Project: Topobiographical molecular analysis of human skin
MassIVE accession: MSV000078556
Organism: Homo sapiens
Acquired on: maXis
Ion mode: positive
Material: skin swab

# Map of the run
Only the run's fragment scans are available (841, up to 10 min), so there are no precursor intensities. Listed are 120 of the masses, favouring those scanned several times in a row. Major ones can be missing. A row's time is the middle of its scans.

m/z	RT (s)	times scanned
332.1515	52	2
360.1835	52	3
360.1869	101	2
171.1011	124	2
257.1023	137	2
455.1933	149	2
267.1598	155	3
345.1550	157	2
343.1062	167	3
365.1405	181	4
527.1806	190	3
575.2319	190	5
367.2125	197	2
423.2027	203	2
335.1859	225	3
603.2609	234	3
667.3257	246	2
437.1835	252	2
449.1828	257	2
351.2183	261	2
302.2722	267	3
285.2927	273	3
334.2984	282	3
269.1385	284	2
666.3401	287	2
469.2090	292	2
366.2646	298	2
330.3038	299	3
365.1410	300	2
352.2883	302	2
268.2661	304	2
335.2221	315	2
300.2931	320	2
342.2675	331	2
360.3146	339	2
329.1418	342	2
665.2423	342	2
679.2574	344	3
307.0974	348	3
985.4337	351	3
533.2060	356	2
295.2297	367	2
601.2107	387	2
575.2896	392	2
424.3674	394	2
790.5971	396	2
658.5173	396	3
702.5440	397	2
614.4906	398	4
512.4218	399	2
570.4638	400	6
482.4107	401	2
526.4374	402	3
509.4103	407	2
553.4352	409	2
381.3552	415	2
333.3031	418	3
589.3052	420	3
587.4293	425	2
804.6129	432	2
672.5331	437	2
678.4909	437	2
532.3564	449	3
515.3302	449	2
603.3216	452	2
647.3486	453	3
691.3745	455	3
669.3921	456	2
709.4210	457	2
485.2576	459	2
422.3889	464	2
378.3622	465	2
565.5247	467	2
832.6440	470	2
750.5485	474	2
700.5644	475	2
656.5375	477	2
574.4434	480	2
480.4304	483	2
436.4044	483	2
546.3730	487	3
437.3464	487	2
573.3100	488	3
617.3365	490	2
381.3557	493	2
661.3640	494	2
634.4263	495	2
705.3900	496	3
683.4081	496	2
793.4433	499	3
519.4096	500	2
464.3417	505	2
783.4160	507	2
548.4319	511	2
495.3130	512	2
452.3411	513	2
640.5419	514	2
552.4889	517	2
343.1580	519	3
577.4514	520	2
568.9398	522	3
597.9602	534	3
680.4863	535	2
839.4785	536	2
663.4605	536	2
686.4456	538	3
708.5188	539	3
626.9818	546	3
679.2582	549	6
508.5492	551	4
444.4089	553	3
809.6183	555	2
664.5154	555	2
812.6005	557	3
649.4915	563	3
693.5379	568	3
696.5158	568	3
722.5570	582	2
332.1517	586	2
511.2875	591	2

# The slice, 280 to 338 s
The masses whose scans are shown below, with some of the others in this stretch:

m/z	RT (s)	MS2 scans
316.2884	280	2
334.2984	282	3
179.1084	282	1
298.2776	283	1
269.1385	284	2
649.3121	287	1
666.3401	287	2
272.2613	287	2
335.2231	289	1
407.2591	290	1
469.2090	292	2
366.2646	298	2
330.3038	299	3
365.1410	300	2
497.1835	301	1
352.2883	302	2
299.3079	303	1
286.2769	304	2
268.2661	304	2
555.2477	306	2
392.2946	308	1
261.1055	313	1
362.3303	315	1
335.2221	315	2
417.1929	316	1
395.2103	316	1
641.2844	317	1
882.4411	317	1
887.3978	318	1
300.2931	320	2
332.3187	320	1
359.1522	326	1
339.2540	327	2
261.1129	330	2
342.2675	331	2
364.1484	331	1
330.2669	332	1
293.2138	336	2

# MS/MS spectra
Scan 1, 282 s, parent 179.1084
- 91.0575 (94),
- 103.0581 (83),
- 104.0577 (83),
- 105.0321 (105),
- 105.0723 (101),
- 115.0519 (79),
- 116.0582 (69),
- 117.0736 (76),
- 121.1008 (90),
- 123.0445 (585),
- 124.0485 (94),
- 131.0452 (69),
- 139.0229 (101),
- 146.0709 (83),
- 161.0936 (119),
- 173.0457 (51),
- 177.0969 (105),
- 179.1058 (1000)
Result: Likely formula C11H14O2 ([M+H]+, ion C11H15O2+). (p = 0.87).
Chance of each structure for C11H14O2 [M+H]+: Methyl eugenol, C=CCc1ccc(OC)c(OC)c1 0.32; Butyl benzoate, CCCCOC(=O)c1ccccc1 0.16; something else 0.52
Assigned peaks: 105.0321: C7H5O+ (C4H10O lost); 115.0519: C9H7+; 121.1008: C9H13+ (C2H2O2 lost); 123.0445: C7H7O2+ (C4H8 lost); 161.0936: C11H13O+ (H2O lost); 179.1058: C11H15O2+ precursor

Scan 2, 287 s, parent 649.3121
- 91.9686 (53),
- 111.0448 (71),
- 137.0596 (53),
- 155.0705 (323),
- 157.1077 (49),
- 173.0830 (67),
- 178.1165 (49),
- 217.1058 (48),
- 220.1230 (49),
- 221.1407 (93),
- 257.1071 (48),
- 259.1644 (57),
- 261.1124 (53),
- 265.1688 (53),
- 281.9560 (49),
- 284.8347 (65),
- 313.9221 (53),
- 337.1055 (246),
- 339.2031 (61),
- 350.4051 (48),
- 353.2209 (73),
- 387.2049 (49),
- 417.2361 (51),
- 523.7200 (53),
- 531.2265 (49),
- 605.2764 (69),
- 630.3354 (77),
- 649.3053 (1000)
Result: Ion formula probably C30H49O15+. Another ion of the same compound would help confirm this. (p = 0.57).
Assigned peaks: 111.0448: C6H7O2+; 137.0596: C8H9O2+; 155.0705: C8H11O3+; 217.1058: C10H17O5+; 261.1124: C15H17O4+; 337.1055: C20H17O5+; 339.2031: C15H31O8+; 353.2209: C27H29+; 531.2265: C21H39O15+; 605.2764: C28H45O14+ (C2H4O lost); 649.3053: C30H49O15+ precursor

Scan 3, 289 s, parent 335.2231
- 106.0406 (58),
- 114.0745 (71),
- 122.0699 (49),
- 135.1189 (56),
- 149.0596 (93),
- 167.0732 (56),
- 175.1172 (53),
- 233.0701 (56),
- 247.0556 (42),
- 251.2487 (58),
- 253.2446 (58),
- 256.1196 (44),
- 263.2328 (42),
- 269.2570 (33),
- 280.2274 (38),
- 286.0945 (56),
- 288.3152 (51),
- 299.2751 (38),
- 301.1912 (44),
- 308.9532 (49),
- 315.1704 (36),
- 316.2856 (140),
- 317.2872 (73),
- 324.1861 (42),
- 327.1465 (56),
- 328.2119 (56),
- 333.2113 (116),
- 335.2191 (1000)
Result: Ion formula probably C20H31O4+. This scan alone may not settle the call.

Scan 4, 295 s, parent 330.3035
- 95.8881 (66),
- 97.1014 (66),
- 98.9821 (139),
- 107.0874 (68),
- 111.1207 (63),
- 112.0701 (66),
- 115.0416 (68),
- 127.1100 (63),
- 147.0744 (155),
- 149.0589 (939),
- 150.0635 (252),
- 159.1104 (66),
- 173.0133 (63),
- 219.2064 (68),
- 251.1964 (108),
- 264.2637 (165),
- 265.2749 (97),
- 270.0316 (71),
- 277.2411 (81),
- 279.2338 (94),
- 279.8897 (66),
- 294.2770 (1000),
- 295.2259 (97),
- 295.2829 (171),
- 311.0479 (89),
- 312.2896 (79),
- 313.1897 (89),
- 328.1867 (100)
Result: Ion formula probably C19H40NO3+.

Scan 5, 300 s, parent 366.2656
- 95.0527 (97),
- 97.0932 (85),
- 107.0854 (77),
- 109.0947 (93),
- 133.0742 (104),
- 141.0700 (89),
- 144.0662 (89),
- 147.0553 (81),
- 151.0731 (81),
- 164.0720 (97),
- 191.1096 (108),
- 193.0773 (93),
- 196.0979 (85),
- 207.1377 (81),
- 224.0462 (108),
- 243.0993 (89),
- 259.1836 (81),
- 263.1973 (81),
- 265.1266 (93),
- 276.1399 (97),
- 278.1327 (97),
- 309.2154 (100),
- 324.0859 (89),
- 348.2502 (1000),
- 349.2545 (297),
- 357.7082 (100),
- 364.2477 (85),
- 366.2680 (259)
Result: Ion formula probably C21H36NO4+. This scan alone may not settle the call. (p = 0.69).
Assigned peaks: 107.0854: C8H11+; 141.0700: C11H9+; 144.0662: C6H10NO3+; 151.0731: C9H11O2+; 196.0979: C10H14NO3+; 207.1377: C13H19O2+; 263.1973: C17H27O2+; 348.2502: C21H34NO3+ (H2O lost)

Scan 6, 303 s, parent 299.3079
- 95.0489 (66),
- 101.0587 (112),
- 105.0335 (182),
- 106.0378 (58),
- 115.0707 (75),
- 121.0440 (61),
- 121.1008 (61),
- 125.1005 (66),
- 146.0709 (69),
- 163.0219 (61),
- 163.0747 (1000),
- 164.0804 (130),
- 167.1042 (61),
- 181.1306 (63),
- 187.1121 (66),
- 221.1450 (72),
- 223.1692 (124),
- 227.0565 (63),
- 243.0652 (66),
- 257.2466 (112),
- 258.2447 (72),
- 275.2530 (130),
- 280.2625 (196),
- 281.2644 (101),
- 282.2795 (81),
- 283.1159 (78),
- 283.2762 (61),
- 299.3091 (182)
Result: Ion formula probably C18H39N2O+. This scan alone may not settle the call. Much of the strong signal is not assigned to this ion.

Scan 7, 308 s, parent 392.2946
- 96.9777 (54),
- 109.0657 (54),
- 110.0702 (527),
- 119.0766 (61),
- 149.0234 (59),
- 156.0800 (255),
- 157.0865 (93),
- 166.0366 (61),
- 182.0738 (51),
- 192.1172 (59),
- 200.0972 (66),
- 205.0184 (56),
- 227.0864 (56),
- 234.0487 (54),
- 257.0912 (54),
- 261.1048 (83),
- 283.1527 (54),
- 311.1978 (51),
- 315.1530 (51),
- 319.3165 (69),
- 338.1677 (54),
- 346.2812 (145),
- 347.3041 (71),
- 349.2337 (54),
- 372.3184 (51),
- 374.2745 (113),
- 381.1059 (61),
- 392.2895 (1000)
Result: Ion formula probably C22H38N3O3+. (p = 0.58).
Chance of each structure for C22H37N3O3 [M+H]+: His-C16:1, CCCCCCC=CCCCCCCCC(=O)NC(Cc1ncc[nH]1)C(=O)O 0.08; something else 0.92
Assigned peaks: 109.0657: C7H9O+; 110.0702: C5H8N3+; 149.0234: C8H5O3+; 156.0800: C11H10N+; 157.0865: C8H13O3+; 346.2812: C21H36N3O+ (CH2O2 lost); 374.2745: C22H36N3O2+ (H2O lost); 392.2895: C22H38N3O3+ precursor

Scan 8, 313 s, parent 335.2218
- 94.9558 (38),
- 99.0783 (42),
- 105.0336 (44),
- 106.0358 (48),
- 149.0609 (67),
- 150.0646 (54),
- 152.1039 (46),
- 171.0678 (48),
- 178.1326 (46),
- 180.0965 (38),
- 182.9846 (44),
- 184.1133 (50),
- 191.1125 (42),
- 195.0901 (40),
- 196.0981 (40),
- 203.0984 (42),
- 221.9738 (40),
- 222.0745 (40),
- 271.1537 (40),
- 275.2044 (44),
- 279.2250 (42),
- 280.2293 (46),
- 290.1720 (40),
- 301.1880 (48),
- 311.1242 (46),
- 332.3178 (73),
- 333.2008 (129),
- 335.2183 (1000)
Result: Ion formula probably C20H31O4+. This scan alone may not settle the call.

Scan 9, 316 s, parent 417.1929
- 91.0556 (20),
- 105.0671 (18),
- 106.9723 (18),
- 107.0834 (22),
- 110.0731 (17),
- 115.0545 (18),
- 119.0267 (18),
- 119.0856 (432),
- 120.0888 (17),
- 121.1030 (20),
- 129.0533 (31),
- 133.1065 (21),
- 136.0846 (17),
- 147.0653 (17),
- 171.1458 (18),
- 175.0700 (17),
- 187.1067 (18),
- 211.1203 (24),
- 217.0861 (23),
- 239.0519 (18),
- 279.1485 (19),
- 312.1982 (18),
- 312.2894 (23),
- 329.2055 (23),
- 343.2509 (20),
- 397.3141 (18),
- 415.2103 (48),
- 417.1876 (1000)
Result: Ion formula probably C23H29O7+. (p = 0.81).
Assigned peaks: 91.0556: C7H7+; 107.0834: C8H11+; 115.0545: C9H7+; 119.0856: C9H11+; 129.0533: C6H9O3+; 217.0861: C13H13O3+; 239.0519: C11H11O6+; 329.2055: C21H29O3+ (C2O4 lost); 417.1876: C23H29O7+ precursor

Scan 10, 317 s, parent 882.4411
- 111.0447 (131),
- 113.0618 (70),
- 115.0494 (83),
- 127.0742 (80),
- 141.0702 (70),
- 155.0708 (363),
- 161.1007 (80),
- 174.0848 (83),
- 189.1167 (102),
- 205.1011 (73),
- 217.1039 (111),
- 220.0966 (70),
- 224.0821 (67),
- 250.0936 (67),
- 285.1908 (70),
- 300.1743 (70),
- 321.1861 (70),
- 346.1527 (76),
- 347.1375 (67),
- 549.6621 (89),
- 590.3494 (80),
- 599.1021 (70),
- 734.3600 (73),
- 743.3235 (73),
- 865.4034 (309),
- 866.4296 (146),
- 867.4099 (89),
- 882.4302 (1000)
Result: Ion formula probably C40H68NO20+. This scan alone may not settle the call. (p = 0.85).
Assigned peaks: 111.0447: C6H7O2+; 127.0742: C7H11O2+; 141.0702: C11H9+; 155.0708: C8H11O3+; 205.1011: C16H13+; 217.1039: C10H17O5+; 220.0966: C12H14NO3+; 250.0936: C9H16NO7+; 300.1743: C22H22N+; 347.1375: C26H19O+; 590.3494: C29H52NO11+; 599.1021: C21H27O20+; 734.3600: C34H56NO16+; 743.3235: C32H55O19+; 865.4034: C40H65O20+ (NH3 lost); 882.4302: C40H68NO20+ precursor

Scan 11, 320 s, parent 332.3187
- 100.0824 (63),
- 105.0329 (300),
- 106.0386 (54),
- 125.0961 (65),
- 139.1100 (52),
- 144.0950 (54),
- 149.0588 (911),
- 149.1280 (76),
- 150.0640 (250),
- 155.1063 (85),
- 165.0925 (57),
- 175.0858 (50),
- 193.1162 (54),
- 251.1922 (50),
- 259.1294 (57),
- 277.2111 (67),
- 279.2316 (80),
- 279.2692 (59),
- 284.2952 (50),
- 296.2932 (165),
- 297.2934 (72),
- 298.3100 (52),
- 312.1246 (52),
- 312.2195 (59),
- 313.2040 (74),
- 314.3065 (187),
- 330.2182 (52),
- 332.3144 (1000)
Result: Ion formula probably C19H42NO3+. This scan alone may not settle the call.

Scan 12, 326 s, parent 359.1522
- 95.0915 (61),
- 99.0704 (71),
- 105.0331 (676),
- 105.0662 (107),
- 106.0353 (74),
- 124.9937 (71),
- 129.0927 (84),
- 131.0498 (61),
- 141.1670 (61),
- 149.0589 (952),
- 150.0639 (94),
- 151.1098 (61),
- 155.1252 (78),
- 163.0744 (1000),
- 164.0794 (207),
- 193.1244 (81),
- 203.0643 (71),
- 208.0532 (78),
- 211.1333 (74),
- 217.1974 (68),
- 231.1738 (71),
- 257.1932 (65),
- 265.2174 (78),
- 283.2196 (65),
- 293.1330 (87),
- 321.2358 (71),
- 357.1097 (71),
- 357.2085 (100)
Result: Tentatively Triethylene glycol dibenzoate, O=C(OCCOCCOCCOC(=O)c1ccccc1)c1ccccc1 or a related isomer (C20H22O6, [M+H]+). (p = 0.58).
Chance of each structure for C20H22O6 [M+H]+: Triethylene glycol dibenzoate, O=C(OCCOCCOCCOC(=O)c1ccccc1)c1ccccc1 0.31; something else 0.69
Assigned peaks: 105.0331: C7H5O+; 131.0498: C9H7O+; 149.0589: C9H9O2+; 151.1098: C10H15O+; 163.0744: C10H11O2+; 211.1333: C12H19O3+

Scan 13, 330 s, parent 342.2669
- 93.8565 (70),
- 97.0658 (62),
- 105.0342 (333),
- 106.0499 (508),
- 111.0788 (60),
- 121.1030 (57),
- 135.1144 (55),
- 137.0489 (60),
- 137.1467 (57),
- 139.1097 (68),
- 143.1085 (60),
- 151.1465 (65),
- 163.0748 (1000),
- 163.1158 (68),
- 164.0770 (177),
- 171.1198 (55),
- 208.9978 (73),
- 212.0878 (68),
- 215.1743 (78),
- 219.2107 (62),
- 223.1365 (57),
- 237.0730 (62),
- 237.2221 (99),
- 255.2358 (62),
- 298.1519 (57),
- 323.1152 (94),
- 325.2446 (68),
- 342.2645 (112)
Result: Ion formula probably C19H36NO4+. (p = 0.58).
Assigned peaks: 97.0658: C6H9O+; 105.0342: C7H5O+; 106.0499: C3H8NO3+; 111.0788: C7H11O+; 135.1144: C10H15+; 139.1097: C9H15O+; 151.1465: C11H19+; 163.0748: C10H11O2+; 219.2107: C16H27+; 237.2221: C16H29O+; 342.2645: C19H36NO4+ precursor

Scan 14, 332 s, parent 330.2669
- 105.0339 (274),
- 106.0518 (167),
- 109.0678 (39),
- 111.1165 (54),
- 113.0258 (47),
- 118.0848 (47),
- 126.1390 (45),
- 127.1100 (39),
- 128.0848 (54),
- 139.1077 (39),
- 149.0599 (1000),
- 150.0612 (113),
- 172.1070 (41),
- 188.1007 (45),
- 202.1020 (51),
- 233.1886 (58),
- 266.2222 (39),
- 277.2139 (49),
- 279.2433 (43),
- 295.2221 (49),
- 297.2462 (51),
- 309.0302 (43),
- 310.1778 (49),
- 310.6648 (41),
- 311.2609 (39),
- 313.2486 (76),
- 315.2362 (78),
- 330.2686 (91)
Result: Ion formula probably C18H36NO4+. This scan alone may not settle the call. (p = 0.86).
Assigned peaks: 105.0339: C7H5O+; 111.1165: C8H15+; 118.0848: C5H12NO2+; 149.0599: C9H9O2+; 233.1886: C16H25O+; 277.2139: C18H29O2+ (2 H2O + NH3 lost); 295.2221: C18H31O3+ (H2O + NH3 lost)

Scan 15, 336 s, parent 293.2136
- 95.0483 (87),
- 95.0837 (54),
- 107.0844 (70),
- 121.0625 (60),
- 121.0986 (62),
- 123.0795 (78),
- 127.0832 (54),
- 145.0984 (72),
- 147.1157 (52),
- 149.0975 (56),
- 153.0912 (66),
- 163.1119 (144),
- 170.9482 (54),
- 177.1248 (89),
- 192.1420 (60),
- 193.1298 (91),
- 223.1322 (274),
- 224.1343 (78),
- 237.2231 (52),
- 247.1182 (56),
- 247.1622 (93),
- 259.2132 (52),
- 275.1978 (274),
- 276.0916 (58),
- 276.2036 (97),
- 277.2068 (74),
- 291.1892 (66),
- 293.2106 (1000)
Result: Ion formula probably C18H29O3+.

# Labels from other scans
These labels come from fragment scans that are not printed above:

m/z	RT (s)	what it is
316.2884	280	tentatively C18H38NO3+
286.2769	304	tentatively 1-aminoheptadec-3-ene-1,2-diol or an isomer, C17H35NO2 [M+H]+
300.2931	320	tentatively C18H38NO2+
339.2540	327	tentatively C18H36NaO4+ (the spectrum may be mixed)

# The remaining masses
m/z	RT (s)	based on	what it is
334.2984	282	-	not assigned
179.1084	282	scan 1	probably C11H14O2 [M+H]+
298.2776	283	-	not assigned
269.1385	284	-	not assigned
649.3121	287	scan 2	tentatively C30H49O15+
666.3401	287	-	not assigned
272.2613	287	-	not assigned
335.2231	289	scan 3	tentatively C20H31O4+
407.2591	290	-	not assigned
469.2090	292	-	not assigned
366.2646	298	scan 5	tentatively C21H36NO4+
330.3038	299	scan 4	tentatively C19H40NO3+
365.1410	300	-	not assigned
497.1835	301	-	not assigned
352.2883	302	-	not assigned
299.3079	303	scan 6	tentatively C18H39N2O+ (the spectrum may be mixed)
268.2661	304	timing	probably [M+H-H2O]+ of the molecule that gives 286.2769 (tentatively 1-aminoheptadec-3-ene-1,2-diol or an isomer)
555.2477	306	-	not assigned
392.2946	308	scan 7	tentatively C22H38N3O3+
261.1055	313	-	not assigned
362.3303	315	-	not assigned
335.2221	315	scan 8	tentatively C20H31O4+
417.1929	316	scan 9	tentatively C23H29O7+
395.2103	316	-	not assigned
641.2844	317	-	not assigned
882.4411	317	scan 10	tentatively C40H68NO20+
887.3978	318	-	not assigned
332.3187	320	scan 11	tentatively C19H42NO3+
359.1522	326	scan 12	tentatively Triethylene glycol dibenzoate or an isomer, C20H22O6 [M+H]+, usually a lab contaminant
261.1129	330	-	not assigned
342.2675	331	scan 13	tentatively C19H36NO4+
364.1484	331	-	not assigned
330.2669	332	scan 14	tentatively C18H36NO4+
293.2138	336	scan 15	tentatively C18H29O3+

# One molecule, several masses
- At 304 s, 2 masses probably come from one molecule, tentatively 1-aminoheptadec-3-ene-1,2-diol or an isomer (C17H35NO2): 286.2769 [M+H]+ and 268.2661 [M+H-H2O]+.